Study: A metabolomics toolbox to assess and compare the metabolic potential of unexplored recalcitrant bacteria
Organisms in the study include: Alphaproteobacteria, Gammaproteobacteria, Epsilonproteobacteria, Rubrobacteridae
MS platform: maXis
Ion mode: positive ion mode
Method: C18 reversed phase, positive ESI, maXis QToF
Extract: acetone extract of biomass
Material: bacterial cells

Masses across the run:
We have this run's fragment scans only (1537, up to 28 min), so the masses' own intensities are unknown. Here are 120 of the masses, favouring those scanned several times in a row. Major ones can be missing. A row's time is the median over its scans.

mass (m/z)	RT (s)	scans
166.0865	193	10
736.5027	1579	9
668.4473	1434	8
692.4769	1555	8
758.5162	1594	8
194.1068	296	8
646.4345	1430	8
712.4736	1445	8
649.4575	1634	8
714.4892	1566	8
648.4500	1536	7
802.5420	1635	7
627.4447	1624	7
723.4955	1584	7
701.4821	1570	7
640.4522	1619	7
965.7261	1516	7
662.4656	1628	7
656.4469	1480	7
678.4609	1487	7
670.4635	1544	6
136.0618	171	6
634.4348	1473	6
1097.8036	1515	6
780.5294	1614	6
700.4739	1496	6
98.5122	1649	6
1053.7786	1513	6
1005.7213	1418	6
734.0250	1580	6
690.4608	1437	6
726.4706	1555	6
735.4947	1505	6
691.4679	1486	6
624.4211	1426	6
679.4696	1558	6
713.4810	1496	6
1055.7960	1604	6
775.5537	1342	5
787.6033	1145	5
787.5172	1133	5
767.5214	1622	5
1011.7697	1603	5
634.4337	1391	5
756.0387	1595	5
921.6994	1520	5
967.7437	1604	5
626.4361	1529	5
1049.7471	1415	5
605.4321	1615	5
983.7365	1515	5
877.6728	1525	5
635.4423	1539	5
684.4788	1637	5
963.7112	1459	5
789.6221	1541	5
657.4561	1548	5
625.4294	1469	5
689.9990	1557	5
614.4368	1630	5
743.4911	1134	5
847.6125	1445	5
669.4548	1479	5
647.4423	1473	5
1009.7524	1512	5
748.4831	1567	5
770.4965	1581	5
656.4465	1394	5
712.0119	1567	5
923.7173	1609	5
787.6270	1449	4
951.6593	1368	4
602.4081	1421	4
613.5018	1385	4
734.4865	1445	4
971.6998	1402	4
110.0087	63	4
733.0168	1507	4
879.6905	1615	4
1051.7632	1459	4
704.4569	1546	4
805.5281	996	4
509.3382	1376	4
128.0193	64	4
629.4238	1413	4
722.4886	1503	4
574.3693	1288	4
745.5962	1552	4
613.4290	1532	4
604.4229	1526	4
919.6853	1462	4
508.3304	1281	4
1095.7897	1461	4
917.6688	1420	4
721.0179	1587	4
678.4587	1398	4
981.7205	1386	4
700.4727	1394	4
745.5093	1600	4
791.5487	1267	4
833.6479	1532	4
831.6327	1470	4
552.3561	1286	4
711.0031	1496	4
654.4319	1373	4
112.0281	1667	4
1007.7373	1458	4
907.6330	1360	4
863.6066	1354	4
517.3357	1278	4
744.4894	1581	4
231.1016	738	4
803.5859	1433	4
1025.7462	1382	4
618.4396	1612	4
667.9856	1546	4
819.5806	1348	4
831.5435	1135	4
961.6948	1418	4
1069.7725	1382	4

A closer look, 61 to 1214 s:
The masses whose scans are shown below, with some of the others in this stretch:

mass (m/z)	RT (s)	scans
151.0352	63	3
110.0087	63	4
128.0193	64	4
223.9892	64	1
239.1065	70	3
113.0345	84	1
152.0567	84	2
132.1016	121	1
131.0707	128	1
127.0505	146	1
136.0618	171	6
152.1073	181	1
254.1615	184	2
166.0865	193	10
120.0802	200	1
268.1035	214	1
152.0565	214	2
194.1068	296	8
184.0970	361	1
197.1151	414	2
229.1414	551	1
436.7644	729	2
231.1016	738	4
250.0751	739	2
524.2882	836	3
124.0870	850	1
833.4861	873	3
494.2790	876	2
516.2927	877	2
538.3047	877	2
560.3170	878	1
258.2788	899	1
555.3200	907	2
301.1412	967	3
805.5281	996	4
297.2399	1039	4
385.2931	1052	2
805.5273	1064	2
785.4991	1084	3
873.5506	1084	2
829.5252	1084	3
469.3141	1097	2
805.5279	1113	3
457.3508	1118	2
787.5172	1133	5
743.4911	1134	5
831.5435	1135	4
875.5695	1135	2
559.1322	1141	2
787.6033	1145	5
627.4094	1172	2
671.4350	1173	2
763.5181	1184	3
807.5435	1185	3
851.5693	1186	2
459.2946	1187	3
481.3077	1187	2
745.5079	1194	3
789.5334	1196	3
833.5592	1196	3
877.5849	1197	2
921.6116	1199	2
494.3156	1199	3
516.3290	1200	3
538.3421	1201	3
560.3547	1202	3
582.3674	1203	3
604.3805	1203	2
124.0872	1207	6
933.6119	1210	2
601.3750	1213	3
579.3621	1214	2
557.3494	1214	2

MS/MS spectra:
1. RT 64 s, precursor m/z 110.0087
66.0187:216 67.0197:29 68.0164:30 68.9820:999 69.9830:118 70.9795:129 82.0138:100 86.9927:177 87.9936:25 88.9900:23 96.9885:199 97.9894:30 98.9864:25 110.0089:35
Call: Likely magnesium adduct ion: MgC3H4NO2+.

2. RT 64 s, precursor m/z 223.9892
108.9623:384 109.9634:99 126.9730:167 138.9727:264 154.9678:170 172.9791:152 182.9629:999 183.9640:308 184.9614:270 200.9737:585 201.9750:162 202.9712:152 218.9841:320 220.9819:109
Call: Likely inorganic or metal-containing ion.

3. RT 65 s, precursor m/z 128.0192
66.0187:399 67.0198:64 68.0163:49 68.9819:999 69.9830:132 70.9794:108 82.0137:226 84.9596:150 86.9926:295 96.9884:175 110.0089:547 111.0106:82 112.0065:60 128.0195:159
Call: Likely magnesium adduct ion: MgC3H6NO3+.

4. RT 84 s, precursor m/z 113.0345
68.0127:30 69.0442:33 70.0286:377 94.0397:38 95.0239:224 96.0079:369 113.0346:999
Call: [M+H]+ of C4H4N2O2, probably Uracil, O=c1cc[nH]c(=O)[nH]1. Class: Diazines.
Peak formulas, by exact mass:
68.0127 C3H2NO+ loss of CH3NO
69.0442 C3H5N2+ loss of CO2
70.0286 C3H4NO+ loss of HNCO
95.0239 C4H3N2O+ loss of H2O
96.0079 C4H2NO2+ loss of NH3
113.0346 C4H5N2O2+ precursor
Ranked candidates for C4H4N2O2 [M+H]+:
79% Uracil, O=c1cc[nH]c(=O)[nH]1
21% none of these

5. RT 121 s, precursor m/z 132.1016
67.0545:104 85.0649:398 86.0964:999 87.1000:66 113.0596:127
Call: C6H14NO2+; most likely C6H13NO2 as [M+H]+. No structure assigned. Class: Carboxylic acids and derivatives.
Peak formulas, by exact mass:
67.0545 C5H7+
85.0649 C5H9O+ loss of CH5NO
86.0964 C5H12N+ loss of CH2O2
Ranked candidates for C6H13NO2 [M+H]+:
27% Leucine, CC(C)CC(N)C(=O)O
5% Isoleucine, CCC(C)C(N)C(=O)O
68% none of these

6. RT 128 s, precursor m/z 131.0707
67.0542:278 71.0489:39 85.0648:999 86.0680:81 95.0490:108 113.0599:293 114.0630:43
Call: C6H11O3+; most likely C6H10O3 as [M+H]+. No structure assigned.
Peak formulas, by exact mass:
67.0542 C5H7+ loss of CH2O2 + H2O
85.0648 C5H9O+ loss of CH2O2
95.0490 C6H7O+ loss of 2 H2O
113.0599 C6H9O2+ loss of H2O

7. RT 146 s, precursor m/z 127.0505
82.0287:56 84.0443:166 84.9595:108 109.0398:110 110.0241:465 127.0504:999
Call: [M+H]+ of C5H6N2O2, probably Thymine, Cc1cnc(O)nc1O. Class: Diazines.
Peak formulas, by exact mass:
82.0287 C4H4NO+ loss of CH3NO
84.0443 C4H6NO+ loss of HNCO
109.0398 C5H5N2O+ loss of H2O
110.0241 C5H4NO2+ loss of NH3
127.0504 C5H7N2O2+ precursor
Ranked candidates for C5H6N2O2 [M+H]+:
72% Thymine, Cc1cnc(O)nc1O
28% none of these

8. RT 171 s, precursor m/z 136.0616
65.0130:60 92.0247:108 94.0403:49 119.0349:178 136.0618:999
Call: Ion formula C5H6N5+; adduct and structure open. Class: Imidazopyrimidines.
Peak formulas, by exact mass:
65.0130 C3HN2+ loss of C2H5N3
92.0247 C4H2N3+ loss of CH4N2
94.0403 C4H4N3+ loss of CH2N2
119.0349 C5H3N4+ loss of NH3
136.0618 C5H6N5+ precursor

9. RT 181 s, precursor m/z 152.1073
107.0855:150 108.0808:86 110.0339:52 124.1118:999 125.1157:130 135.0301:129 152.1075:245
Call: C9H14NO+; most likely C9H13NO as [M+H]+. No structure assigned.
Peak formulas, by exact mass:
107.0855 C8H11+ loss of CH3NO
108.0808 C7H10N+ loss of C2H4O
124.1118 C8H14N+ loss of CO
152.1075 C9H14NO+ precursor

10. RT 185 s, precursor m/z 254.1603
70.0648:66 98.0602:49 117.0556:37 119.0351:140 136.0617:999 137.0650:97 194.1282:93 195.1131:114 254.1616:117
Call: Tentative composition C10H24NO6+. This spectrum alone may not be enough to confirm it.
Peak formulas, by exact mass:
119.0351 C4H7O4+
254.1616 C10H24NO6+ precursor

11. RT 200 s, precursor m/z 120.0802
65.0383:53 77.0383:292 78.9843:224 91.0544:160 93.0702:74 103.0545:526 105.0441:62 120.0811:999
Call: Ion formula C8H10N+; adduct and structure open. May be an in-source fragment.
Peak formulas, by exact mass:
65.0383 C5H5+ loss of C3H5N
77.0383 C6H5+ loss of C2H5N
91.0544 C7H7+ loss of CH3N
93.0702 C7H9+ loss of HCN
103.0545 C8H7+ loss of NH3
120.0811 C8H10N+ precursor

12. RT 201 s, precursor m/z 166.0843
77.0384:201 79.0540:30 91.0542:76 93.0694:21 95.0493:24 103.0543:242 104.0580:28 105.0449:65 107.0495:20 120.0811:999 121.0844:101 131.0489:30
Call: C9H12NO2+; most likely C9H11NO2 as [M+H]+. No structure assigned.
Peak formulas, by exact mass:
77.0384 C6H5+ loss of C3H7NO2
91.0542 C7H7+ loss of C2H5NO2
103.0543 C8H7+ loss of CH5NO2
120.0811 C8H10N+ loss of CH2O2
Ranked candidates for C9H11NO2 [M+H]+:
30% Phenylalanine, NC(Cc1ccccc1)C(=O)O
70% none of these

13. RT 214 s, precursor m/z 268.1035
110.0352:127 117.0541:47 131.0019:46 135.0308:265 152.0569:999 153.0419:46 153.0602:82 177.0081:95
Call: Tentative composition C10H14N5O4+.
Peak formulas, by exact mass:
110.0352 C4H4N3O+
117.0541 C5H9O3+
135.0308 C5H3N4O+
152.0569 C5H6N5O+

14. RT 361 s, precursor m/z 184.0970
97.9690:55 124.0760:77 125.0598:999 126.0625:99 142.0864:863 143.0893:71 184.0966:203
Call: C9H14NO3+; most likely C9H13NO3 as [M+H]+. No structure assigned.
Peak formulas, by exact mass:
124.0760 C7H10NO+ loss of C2H4O2
125.0598 C7H9O2+ loss of C2H5NO
142.0864 C7H12NO2+ loss of C2H2O
184.0966 C9H14NO3+ precursor

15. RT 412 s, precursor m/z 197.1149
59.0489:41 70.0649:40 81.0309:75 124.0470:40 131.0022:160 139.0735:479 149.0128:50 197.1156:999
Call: [M+Na]+ of C9H18O3; best candidate, uncertain: 2,4,6-Triethyl-1,3,5-trioxane, CCC1OC(CC)OC(CC)O1.
Peak formulas, by exact mass:
59.0489 C3H7O+
81.0309 C3H6NaO+
139.0735 C6H12NaO2+ loss of C3H6O
197.1156 C9H18NaO3+ precursor
Ranked candidates for C9H18O3 [M+Na]+:
61% 2,4,6-Triethyl-1,3,5-trioxane, CCC1OC(CC)OC(CC)O1
6% 1-hydroxypropyl hexanoate, CCCCCC(=O)OC(O)CC
3% 2,2,4,4,6,6-hexamethyl-1,3,5-trioxane, CC1(C)OC(C)(C)OC(C)(C)O1
30% none of these

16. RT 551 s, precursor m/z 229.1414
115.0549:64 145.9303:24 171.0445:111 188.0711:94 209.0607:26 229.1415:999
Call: Ion formula C10H22NaO4+; adduct and structure open. This ion alone may not settle the call.

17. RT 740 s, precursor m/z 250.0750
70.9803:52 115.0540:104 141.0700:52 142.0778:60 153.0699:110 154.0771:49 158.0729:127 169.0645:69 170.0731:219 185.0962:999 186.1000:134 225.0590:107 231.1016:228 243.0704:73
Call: Likely calcium adduct ion: CaC11H16NO3+.

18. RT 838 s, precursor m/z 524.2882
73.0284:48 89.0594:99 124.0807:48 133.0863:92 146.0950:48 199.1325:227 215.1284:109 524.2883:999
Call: Formula candidates: C27H42NO9+, score 0.12. Small ions: 89.0594 C4H9O2+, 73.0284 C3H5O2+.

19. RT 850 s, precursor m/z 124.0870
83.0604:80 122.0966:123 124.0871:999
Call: Tentative composition C6H10N3+. A better scan would help confirm this.

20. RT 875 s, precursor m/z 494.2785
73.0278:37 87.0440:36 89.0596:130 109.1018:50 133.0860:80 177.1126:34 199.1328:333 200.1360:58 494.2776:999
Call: Small ions: 109.1018 C8H13+, 89.0596 C4H9O2+, 87.0440 C4H7O2+, 73.0278 C3H5O2+.

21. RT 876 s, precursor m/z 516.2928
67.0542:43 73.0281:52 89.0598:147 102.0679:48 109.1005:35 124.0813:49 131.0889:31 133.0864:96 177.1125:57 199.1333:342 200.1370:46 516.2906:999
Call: Small ions: 89.0598 C4H9O2+, 73.0281 C3H5O2+.

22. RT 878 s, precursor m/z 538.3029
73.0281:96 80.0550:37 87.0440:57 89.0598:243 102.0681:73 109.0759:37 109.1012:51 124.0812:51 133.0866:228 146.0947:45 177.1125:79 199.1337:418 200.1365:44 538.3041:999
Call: Small ions: 89.0598 C4H9O2+, 87.0440 C4H7O2+, 73.0281 C3H5O2+.

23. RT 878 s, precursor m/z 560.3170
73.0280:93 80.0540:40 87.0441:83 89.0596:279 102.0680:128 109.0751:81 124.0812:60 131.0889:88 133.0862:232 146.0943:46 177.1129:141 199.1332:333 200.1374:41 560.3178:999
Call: Small ions: 89.0596 C4H9O2+, 87.0441 C4H7O2+, 73.0280 C3H5O2+.

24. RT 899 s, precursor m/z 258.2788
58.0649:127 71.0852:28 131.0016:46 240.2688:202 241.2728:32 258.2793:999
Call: C16H36NO+; most likely C16H35NO as [M+H]+. No structure assigned.
Peak formulas, by exact mass:
58.0649 C3H8N+
71.0852 C5H11+
240.2688 C16H34N+ loss of H2O
258.2793 C16H36NO+ precursor
Ranked candidates for C16H35NO [M+H]+:
8% 1-(tridecylamino)propan-2-ol, CCCCCCCCCCCCCNCC(C)O
3% 14-(dimethylamino)tetradecan-2-ol, CC(O)CCCCCCCCCCCCN(C)C
3% 1-(dimethylamino)tetradecan-3-ol, CCCCCCCCCCCC(O)CCN(C)C
86% none of these

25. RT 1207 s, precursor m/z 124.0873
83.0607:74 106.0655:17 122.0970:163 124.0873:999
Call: Tentative composition C6H10N3+.

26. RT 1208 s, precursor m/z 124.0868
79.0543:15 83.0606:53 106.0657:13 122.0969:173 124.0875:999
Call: Tentative composition C6H10N3+. A better scan would help confirm this.

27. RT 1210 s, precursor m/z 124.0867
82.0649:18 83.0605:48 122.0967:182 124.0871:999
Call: C6H10N3+; most likely C6H9N3 as [M+H]+. No structure assigned.

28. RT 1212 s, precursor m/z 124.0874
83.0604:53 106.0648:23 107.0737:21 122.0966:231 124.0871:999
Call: Tentative composition C6H10N3+.

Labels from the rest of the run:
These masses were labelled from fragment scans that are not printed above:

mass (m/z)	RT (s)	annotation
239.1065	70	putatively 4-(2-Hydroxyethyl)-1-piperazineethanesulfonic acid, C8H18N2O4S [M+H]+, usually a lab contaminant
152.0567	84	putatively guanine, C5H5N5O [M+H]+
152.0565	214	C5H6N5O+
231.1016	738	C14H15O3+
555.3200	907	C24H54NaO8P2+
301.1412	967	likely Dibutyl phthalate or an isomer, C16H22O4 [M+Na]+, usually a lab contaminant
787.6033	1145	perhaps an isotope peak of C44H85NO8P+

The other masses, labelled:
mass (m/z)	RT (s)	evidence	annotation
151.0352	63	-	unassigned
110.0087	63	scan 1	probably a magnesium adduct ion
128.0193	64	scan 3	probably a magnesium adduct ion
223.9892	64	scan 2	probably an inorganic or metal-containing ion
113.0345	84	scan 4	likely Uracil, C4H4N2O2 [M+H]+
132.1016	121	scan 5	probably C6H13NO2 [M+H]+
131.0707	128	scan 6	probably C6H10O3 [M+H]+
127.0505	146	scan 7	likely Thymine, C5H6N2O2 [M+H]+
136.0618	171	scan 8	C5H6N5+
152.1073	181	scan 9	probably C9H13NO [M+H]+
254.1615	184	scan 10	tentatively C10H24NO6+
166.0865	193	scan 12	probably C9H11NO2 [M+H]+
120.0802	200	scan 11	C8H10N+
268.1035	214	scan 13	tentatively C10H14N5O4+
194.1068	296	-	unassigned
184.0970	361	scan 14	probably C9H13NO3 [M+H]+
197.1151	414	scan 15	tentatively 2,4,6-Triethyl-1,3,5-trioxane, C9H18O3 [M+Na]+
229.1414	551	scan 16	probably C10H22NaO4+
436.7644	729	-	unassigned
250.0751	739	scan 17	probably a calcium adduct ion
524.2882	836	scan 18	unassigned
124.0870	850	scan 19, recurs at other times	tentatively C6H10N3+ (perhaps background, or a peak's tail)
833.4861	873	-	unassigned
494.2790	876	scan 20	unassigned
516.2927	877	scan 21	unassigned
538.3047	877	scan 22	unassigned
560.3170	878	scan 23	unassigned
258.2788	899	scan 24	probably C16H35NO [M+H]+
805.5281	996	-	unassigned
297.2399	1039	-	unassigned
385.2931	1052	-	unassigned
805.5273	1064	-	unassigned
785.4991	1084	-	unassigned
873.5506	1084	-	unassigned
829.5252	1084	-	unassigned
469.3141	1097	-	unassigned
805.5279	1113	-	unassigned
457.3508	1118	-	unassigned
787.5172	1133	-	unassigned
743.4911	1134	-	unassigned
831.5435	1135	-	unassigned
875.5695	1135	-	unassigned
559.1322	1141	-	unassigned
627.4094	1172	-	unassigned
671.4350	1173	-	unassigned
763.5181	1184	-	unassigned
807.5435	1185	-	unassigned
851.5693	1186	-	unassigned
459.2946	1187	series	likely a PEG-type polymer or detergent, in a series 44.026 Da apart in neutral mass
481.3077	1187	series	likely a PEG-type polymer or detergent, in a series 44.026 Da apart in neutral mass
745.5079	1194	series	likely a PEG-type polymer or detergent, in a series 44.026 Da apart in neutral mass
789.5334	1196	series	likely a PEG-type polymer or detergent, in a series 44.026 Da apart in neutral mass
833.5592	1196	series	likely a PEG-type polymer or detergent, in a series 44.026 Da apart in neutral mass
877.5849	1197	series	likely a PEG-type polymer or detergent, in a series 44.026 Da apart in neutral mass
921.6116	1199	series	likely a PEG-type polymer or detergent, in a series 44.026 Da apart in neutral mass
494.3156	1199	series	likely a PEG-type polymer or detergent, in a series 44.026 Da apart in neutral mass
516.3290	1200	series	likely a PEG-type polymer or detergent, in a series 44.026 Da apart in neutral mass
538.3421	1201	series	likely a PEG-type polymer or detergent, in a series 44.026 Da apart in neutral mass
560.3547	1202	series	likely a PEG-type polymer or detergent, in a series 44.026 Da apart in neutral mass
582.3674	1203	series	likely a PEG-type polymer or detergent, in a series 44.026 Da apart in neutral mass
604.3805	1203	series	likely a PEG-type polymer or detergent, in a series 44.026 Da apart in neutral mass
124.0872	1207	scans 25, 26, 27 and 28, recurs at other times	probably C6H9N3 [M+H]+ (perhaps background, or a peak's tail)
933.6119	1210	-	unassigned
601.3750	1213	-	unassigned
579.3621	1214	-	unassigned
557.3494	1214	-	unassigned